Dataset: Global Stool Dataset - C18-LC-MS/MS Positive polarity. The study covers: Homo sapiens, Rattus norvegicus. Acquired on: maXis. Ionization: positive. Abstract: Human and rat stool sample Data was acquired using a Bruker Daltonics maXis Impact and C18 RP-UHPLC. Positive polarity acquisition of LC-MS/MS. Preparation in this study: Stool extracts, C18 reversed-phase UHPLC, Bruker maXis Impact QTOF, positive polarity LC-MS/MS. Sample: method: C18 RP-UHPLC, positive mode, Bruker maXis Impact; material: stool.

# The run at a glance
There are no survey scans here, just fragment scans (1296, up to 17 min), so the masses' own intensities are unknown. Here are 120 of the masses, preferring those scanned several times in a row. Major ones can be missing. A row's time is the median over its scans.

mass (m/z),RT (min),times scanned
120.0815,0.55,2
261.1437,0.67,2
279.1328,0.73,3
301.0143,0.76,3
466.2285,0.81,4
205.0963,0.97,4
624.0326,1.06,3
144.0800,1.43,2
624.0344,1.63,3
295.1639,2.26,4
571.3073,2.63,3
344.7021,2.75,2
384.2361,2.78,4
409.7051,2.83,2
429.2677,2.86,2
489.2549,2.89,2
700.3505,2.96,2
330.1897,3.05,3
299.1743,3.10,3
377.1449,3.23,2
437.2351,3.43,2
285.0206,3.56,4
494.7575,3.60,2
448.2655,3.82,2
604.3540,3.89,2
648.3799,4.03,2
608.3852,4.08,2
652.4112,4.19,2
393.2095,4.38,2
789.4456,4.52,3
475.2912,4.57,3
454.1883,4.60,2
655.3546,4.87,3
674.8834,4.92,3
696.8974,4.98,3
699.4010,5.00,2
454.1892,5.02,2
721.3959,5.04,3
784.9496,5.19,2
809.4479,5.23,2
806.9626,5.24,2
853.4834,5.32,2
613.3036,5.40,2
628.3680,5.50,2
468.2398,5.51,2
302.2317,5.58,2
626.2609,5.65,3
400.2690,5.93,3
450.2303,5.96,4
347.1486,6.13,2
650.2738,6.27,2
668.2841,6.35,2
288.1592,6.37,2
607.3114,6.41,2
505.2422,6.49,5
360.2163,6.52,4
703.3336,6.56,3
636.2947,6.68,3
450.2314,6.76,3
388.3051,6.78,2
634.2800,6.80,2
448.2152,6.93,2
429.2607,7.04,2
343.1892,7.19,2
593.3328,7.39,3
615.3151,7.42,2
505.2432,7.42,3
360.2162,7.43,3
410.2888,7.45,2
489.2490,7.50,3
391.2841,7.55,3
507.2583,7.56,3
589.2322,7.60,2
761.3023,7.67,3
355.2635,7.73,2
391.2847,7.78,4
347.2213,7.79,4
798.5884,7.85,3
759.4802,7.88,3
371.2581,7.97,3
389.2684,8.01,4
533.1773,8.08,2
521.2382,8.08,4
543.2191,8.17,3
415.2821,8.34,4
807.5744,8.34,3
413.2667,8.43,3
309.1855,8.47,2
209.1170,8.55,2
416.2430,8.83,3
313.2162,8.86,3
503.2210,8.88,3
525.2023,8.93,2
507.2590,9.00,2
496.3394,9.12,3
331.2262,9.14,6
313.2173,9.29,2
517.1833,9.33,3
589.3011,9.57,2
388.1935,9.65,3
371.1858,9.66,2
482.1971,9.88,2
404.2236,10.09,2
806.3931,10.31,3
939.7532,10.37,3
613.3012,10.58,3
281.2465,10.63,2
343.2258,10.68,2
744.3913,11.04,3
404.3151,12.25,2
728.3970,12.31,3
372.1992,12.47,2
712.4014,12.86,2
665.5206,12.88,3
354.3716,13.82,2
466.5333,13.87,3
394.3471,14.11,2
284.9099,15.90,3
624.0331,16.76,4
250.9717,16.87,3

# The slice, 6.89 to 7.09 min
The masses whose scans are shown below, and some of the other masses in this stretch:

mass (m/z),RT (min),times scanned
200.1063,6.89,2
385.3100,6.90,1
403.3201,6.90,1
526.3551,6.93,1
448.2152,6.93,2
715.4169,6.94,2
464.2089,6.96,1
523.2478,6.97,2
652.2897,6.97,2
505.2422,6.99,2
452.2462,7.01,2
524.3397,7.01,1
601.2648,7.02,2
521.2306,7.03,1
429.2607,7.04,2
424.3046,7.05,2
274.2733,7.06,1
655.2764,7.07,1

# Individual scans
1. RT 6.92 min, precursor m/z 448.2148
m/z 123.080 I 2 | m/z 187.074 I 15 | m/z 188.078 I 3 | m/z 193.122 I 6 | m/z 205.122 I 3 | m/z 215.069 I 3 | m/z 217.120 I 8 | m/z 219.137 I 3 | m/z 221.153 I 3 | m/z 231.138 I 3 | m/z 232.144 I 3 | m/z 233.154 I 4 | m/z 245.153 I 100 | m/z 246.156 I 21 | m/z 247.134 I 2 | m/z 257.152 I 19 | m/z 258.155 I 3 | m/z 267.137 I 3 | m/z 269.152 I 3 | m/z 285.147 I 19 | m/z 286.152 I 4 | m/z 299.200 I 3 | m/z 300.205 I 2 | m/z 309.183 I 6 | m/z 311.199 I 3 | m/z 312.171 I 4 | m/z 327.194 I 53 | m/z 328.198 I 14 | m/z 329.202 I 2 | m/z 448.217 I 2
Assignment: Ion formula probably C24H34NO5S+. Estimated probability 0.54.
Peaks:
187.074 C12H11O2+
193.122 C12H17O2+
233.154 C15H21O2+
245.153 C16H21O2+
257.152 C17H21O2+
285.147 C18H21O3+
309.183 C21H25O2+
327.194 C21H27O3+
448.217 precursor

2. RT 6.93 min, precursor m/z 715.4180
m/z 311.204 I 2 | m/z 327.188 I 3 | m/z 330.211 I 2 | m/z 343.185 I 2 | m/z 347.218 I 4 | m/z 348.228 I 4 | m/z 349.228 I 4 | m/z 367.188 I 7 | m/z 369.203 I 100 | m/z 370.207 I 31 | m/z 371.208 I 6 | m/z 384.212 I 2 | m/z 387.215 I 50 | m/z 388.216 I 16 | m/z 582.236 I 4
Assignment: The ion is C42H60NaO8+. Estimated probability 0.99.

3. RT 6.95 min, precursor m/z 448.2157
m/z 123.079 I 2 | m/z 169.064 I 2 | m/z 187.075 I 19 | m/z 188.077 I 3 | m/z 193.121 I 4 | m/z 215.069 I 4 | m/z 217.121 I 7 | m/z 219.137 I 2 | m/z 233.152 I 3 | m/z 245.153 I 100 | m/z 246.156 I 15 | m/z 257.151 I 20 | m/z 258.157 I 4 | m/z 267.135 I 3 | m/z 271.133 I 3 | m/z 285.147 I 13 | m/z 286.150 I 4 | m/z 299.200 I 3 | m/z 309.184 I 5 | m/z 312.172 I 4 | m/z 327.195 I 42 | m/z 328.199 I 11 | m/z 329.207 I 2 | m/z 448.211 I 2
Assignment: Ion formula probably C24H34NO5S+. Estimated probability 0.54.
Peaks:
187.075 C12H11O2+
193.121 C12H17O2+
217.121 C14H17O2+
245.153 C16H21O2+
257.151 C17H21O2+
285.147 C18H21O3+
309.184 C21H25O2+
327.195 C21H27O3+
448.211 precursor

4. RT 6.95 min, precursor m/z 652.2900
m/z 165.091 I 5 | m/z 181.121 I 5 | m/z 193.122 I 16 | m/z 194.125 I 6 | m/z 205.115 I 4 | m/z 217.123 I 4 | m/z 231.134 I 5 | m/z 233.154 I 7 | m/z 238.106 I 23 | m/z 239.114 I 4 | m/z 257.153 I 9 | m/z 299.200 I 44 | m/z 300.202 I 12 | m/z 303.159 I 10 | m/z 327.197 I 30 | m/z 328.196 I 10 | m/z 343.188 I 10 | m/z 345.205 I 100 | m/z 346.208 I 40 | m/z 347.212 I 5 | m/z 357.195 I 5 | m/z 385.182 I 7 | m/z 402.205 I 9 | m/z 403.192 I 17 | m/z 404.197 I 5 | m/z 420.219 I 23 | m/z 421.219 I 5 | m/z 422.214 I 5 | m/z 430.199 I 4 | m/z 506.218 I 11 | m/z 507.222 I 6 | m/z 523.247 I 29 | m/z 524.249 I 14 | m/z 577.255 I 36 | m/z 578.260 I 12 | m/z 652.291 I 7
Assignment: Ion C31H46N3O10S+, likely [M+H]+ of C31H45N3O10S; structure open. Estimated probability 0.97. Class: Carboxylic acids and derivatives.
Peaks:
165.091 C10H13O2+
181.121 C11H17O2+
193.122 C12H17O2+
231.134 C10H19N2O4+
233.154 C15H21O2+
238.106 C12H16NO4+
257.153 C17H21O2+
299.200 C20H27O2+
303.159 C18H23O4+
327.197 C18H31O3S+
328.196 C13H30NO8+
345.205 C21H29O4+
403.192 C23H31O4S+
430.199 C19H32N3O6S+
523.247 C26H39N2O7S+
577.255 C29H41N2O8S+ (loss of C2H5NO2)
652.291 precursor
Possible structures for C31H45N3O10S [M+H]+ (probability):
CCCCCc1cc(O)c2c(c1)OC(C)(C)C1CCC(C(=O)O)C(SCC(NC(=O)CCC(N)C(=O)O)C(=O)NCC(=O)O)C21 (in silico) 7%
CCCCCc1cc(O)c2c(c1)OC(C)(C)C1CC(SCC(NC(=O)CCC(N)C(=O)O)C(=O)NCC(=O)O)C(C(=O)O)CC21 (in silico) 5%
something else 88%

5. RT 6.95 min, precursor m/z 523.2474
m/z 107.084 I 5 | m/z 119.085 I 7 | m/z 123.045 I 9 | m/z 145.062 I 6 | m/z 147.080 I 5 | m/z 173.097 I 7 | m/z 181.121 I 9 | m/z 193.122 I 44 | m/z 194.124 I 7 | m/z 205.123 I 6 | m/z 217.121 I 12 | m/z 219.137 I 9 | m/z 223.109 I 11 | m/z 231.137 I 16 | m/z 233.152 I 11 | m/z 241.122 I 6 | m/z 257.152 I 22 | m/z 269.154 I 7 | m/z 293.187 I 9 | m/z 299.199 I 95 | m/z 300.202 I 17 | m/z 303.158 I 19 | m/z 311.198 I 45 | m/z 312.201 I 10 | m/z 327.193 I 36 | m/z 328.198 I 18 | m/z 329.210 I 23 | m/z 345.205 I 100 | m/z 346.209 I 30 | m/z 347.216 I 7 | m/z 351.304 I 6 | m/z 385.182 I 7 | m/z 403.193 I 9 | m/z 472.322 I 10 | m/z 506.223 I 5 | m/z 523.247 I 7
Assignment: Fragments with one fitting formula: 119.085 C9H11+. Candidate ion formulas, none certain: C26H39N2O7S+, score 0.33.

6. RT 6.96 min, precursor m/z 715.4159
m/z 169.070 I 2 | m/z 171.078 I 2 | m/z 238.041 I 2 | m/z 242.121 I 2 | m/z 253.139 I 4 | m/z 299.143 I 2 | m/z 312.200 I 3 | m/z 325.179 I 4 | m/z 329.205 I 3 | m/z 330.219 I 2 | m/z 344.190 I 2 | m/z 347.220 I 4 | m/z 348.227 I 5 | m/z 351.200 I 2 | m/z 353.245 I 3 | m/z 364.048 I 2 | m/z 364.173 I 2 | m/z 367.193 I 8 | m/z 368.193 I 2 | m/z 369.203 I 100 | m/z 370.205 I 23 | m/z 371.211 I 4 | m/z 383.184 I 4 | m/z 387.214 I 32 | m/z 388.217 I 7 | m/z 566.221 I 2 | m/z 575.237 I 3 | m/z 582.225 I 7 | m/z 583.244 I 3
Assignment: The ion is C42H60NaO8+. Estimated probability 0.99.

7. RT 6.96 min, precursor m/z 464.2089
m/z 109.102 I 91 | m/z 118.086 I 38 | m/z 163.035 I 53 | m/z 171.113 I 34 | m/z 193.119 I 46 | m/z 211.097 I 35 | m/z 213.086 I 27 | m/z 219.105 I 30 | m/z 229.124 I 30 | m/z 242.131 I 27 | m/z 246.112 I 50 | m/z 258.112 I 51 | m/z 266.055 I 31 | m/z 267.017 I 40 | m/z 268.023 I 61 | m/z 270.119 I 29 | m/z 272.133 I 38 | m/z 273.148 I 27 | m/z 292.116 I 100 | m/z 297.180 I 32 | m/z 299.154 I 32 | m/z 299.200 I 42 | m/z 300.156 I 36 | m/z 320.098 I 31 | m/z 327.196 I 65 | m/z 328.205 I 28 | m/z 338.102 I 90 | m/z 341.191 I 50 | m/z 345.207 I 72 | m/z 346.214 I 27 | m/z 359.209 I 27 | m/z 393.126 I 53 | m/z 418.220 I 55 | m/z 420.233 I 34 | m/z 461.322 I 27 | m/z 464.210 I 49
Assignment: Fragments with one fitting formula: 118.086 C5H12NO2+.

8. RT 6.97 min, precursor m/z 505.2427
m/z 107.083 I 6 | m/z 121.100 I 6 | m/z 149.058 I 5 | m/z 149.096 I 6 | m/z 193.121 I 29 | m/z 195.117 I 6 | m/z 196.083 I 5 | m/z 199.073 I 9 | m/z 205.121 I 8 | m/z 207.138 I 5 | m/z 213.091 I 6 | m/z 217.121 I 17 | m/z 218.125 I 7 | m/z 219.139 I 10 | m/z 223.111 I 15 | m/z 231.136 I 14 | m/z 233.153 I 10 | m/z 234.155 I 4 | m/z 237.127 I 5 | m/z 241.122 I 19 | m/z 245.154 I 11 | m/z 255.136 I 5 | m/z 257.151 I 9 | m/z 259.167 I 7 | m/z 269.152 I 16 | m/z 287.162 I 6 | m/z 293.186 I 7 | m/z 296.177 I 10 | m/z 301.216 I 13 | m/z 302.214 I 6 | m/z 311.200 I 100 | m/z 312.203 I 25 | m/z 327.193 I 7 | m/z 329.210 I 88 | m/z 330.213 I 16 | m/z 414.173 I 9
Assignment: Ion formula probably C27H37O9+. Estimated probability 0.53.
Peaks:
121.100 C9H13+
149.096 C10H13O+
193.121 C12H17O2+
195.117 C15H15+
205.121 C13H17O2+
207.138 C13H19O2+
213.091 C14H13O2+
217.121 C14H17O2+
223.111 C16H15O+
231.136 C15H19O2+
233.153 C15H21O2+
237.127 C17H17O+
241.122 C16H17O2+
245.154 C16H21O2+
255.136 C17H19O2+
269.152 C18H21O2+
287.162 C18H23O3+
301.216 C20H29O2+
311.200 C21H27O2+
327.193 C21H27O3+
329.210 C21H29O3+

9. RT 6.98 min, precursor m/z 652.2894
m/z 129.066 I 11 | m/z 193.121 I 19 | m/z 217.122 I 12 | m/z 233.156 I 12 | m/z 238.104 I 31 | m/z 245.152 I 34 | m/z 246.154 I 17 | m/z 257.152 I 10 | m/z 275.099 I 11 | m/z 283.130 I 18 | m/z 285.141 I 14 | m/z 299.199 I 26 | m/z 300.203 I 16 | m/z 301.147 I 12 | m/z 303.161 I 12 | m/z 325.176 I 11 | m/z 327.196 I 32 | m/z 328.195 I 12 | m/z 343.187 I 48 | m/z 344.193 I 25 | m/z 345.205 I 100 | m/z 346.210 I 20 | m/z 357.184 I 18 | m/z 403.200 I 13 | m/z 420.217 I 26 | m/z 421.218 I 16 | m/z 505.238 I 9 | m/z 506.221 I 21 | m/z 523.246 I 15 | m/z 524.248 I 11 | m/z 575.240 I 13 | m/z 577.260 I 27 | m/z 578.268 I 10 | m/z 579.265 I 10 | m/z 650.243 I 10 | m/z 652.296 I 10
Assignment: Ion C31H46N3O10S+, likely [M+H]+ of C31H45N3O10S; structure open. This scan alone may not settle the call. Estimated probability 0.90.
Peaks:
129.066 C5H9N2O2+
193.121 C12H17O2+
217.122 C14H17O2+
233.156 C12H25O2S+
245.152 C16H21O2+
257.152 C17H21O2+
275.099 C11H17NO7+•
285.141 C17H21N2S+
299.199 C20H27O2+
303.161 C15H27O4S+
325.176 C16H25N2O5+
344.193 C16H28N2O6+•
345.205 C21H29O4+
506.221 C26H36NO7S+
523.246 C26H39N2O7S+
575.240 C29H39N2O8S+ (loss of C2H7NO2)
577.260 C28H39N3O10+•
578.268 C28H40N3O10+ (loss of C3H6S)
Possible structures for C31H45N3O10S [M+H]+ (probability):
CCCCCc1cc(O)c2c(c1)OC(C)(C)C1CCC(C(=O)O)C(SCC(NC(=O)CCC(N)C(=O)O)C(=O)NCC(=O)O)C21 (in silico) 6%
CCCCCc1cc(O)c2c(c1)OC(C)(C)C1CC(SCC(NC(=O)CCC(N)C(=O)O)C(=O)NCC(=O)O)C(C(=O)O)CC21 (in silico) 4%
something else 90%

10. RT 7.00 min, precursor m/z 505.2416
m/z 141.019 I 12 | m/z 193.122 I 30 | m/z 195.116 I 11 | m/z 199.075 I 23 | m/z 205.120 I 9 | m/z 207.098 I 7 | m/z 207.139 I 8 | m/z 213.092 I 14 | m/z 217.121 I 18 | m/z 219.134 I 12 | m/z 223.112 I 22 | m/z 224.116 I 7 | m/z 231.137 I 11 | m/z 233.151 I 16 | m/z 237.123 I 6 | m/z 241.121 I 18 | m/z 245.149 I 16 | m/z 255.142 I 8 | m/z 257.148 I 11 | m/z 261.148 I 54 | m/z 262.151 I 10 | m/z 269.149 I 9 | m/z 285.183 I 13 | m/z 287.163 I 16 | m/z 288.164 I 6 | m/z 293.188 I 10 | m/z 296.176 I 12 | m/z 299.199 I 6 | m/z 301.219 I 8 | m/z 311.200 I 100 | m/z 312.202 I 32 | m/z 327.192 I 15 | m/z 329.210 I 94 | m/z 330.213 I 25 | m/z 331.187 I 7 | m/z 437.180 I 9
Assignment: Ion formula probably C27H37O9+. Estimated probability 0.53.
Peaks:
141.019 C6H5O4+
193.122 C12H17O2+
195.116 C15H15+
199.075 C13H11O2+
205.120 C13H17O2+
217.121 C14H17O2+
223.112 C16H15O+
231.137 C15H19O2+
233.151 C15H21O2+
241.121 C16H17O2+
255.142 C10H23O7+
261.148 C16H21O3+
285.183 C19H25O2+
287.163 C18H23O3+
293.188 C21H25O+
296.176 C20H24O2+•
299.199 C20H27O2+
311.200 C21H27O2+
327.192 C21H27O3+
329.210 C21H29O3+
437.180 C22H29O9+ (loss of C5H8)

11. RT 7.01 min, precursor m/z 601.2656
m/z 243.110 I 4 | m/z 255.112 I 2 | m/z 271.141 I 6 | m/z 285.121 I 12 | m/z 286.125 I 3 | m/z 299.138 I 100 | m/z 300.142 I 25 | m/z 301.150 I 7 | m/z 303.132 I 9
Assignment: The ion is C33H37N4O7+. Estimated probability 0.95. Class: Tetrapyrroles and derivatives.
Peaks:
243.110 C14H15N2O2+
285.121 C16H17N2O3+
299.138 C17H19N2O3+
301.150 C12H21N4O5+
303.132 C16H19N2O4+

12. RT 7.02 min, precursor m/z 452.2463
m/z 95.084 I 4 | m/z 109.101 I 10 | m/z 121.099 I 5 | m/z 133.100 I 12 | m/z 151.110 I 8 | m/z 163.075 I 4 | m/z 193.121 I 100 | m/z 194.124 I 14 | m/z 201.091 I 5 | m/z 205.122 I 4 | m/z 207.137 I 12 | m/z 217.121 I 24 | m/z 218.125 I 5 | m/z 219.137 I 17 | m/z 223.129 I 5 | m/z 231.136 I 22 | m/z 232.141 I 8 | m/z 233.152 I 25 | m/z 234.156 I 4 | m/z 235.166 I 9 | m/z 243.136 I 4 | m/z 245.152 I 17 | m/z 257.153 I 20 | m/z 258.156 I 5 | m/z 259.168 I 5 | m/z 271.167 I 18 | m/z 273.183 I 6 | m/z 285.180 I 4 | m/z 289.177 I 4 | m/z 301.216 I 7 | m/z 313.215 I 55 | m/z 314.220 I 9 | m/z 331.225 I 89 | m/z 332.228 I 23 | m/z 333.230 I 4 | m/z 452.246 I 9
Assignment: Ion formula probably C24H38NO5S+. Estimated probability 0.53.
Peaks:
95.084 C7H11+
109.101 C8H13+
133.100 C10H13+
193.121 C12H17O2+
201.091 C13H13O2+
205.122 C13H17O2+
207.137 C13H19O2+
217.121 C14H17O2+
219.137 C14H19O2+
231.136 C15H19O2+
233.152 C15H21O2+
243.136 C16H19O2+
245.152 C16H21O2+
257.153 C17H21O2+
259.168 C17H23O2+
271.167 C18H23O2+
273.183 C18H25O2+
289.177 C18H25O3+
301.216 C20H29O2+
313.215 C21H29O2+
331.225 C21H31O3+
452.246 precursor

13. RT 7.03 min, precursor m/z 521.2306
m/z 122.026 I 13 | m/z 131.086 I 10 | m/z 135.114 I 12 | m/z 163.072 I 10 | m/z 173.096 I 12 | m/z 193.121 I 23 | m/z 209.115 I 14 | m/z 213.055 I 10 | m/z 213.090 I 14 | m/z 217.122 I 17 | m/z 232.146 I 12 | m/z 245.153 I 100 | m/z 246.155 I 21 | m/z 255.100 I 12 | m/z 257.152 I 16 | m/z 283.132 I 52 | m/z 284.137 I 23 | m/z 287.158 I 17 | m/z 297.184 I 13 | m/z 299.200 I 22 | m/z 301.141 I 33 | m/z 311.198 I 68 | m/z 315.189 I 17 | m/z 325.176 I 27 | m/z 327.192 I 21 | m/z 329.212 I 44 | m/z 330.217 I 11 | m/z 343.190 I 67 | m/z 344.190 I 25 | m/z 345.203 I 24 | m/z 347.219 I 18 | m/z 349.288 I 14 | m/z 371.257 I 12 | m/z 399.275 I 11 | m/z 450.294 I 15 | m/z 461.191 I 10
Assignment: Fragments with one fitting formula: 131.086 C10H11+. Candidate ion formulas, none certain: C26H37N2O7S+, score 0.09.

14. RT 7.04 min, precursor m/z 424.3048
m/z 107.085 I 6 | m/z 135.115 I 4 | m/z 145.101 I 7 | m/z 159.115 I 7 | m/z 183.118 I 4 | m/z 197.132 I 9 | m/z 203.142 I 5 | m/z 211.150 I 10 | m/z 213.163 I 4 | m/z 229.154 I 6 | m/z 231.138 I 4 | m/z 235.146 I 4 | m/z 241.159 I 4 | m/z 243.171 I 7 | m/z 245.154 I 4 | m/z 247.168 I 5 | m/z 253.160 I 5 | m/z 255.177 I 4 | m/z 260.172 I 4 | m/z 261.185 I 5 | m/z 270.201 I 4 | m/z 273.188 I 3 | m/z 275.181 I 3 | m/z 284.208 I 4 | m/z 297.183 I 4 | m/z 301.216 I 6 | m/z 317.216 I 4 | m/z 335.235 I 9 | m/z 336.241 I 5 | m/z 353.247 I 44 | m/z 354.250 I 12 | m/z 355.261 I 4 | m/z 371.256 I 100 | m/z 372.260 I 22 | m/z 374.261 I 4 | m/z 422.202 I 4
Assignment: Likely 3-Dehydrocholic acid, CC(CCC(=O)O)C1CCC2C3C(O)CC4CC(=O)CCC4(C)C3CC(O)C12C or a close isomer (C24H38O5, [M+NH4]+). Estimated probability 0.82.
Peaks:
107.085 C8H11+
145.101 C11H13+
197.132 C15H17+
203.142 C14H19O+
247.168 C16H23O2+
261.185 C17H25O2+
335.235 C24H31O+
353.247 C24H33O2+
371.256 C24H35O3+ (loss of 2 H2O + NH3)
Possible structures for C24H38O5 [M+NH4]+ (probability):
3-Dehydrocholic acid, CC(CCC(=O)O)C1CCC2C3C(O)CC4CC(=O)CCC4(C)C3CC(O)C12C 37%
something else 63%

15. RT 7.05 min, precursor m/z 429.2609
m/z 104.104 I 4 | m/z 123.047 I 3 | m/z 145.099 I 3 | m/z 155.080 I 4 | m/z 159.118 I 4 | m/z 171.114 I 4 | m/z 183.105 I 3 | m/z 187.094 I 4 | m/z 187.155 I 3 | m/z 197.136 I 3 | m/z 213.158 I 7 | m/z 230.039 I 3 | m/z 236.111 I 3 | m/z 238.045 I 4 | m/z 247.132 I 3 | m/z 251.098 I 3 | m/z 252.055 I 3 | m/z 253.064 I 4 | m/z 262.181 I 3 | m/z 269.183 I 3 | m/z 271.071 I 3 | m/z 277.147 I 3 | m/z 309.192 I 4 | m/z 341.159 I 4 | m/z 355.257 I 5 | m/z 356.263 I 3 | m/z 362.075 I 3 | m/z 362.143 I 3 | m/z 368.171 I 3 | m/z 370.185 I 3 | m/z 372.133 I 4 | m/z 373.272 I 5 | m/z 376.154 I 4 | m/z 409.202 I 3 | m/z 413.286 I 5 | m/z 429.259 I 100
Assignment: Elutes with scan 14, and the two masses fit one molecule, C24H38O5, as [M+NH4]+ there and [M+Na]+ here. That would make the ion C24H38NaO5+.

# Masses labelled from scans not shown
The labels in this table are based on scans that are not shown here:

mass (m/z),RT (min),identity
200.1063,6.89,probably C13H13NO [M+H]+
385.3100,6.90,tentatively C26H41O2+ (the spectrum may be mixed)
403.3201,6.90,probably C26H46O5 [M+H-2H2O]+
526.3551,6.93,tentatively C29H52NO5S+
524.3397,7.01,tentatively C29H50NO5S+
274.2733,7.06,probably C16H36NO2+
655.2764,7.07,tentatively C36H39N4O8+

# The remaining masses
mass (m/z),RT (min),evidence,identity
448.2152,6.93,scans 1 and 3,tentatively C24H34NO5S+
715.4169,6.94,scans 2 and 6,C42H60NaO8+
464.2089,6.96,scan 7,not assigned
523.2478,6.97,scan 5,not assigned
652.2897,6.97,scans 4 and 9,probably C31H45N3O10S [M+H]+
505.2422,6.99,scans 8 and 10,tentatively C27H37O9+
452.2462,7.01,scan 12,tentatively C24H38NO5S+
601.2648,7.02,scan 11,C33H37N4O7+
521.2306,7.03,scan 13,not assigned
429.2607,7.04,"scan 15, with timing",probably [M+Na]+ of the molecule that gives 424.3046 (likely 3-Dehydrocholic acid or an isomer)
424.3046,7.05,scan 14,"likely 3-Dehydrocholic acid or an isomer, C24H38O5 [M+NH4]+"

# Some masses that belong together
- At 7.05 min, 2 masses probably come from one molecule, likely 3-Dehydrocholic acid or an isomer (C24H38O5): 424.3046 [M+NH4]+ and 429.2607 [M+Na]+.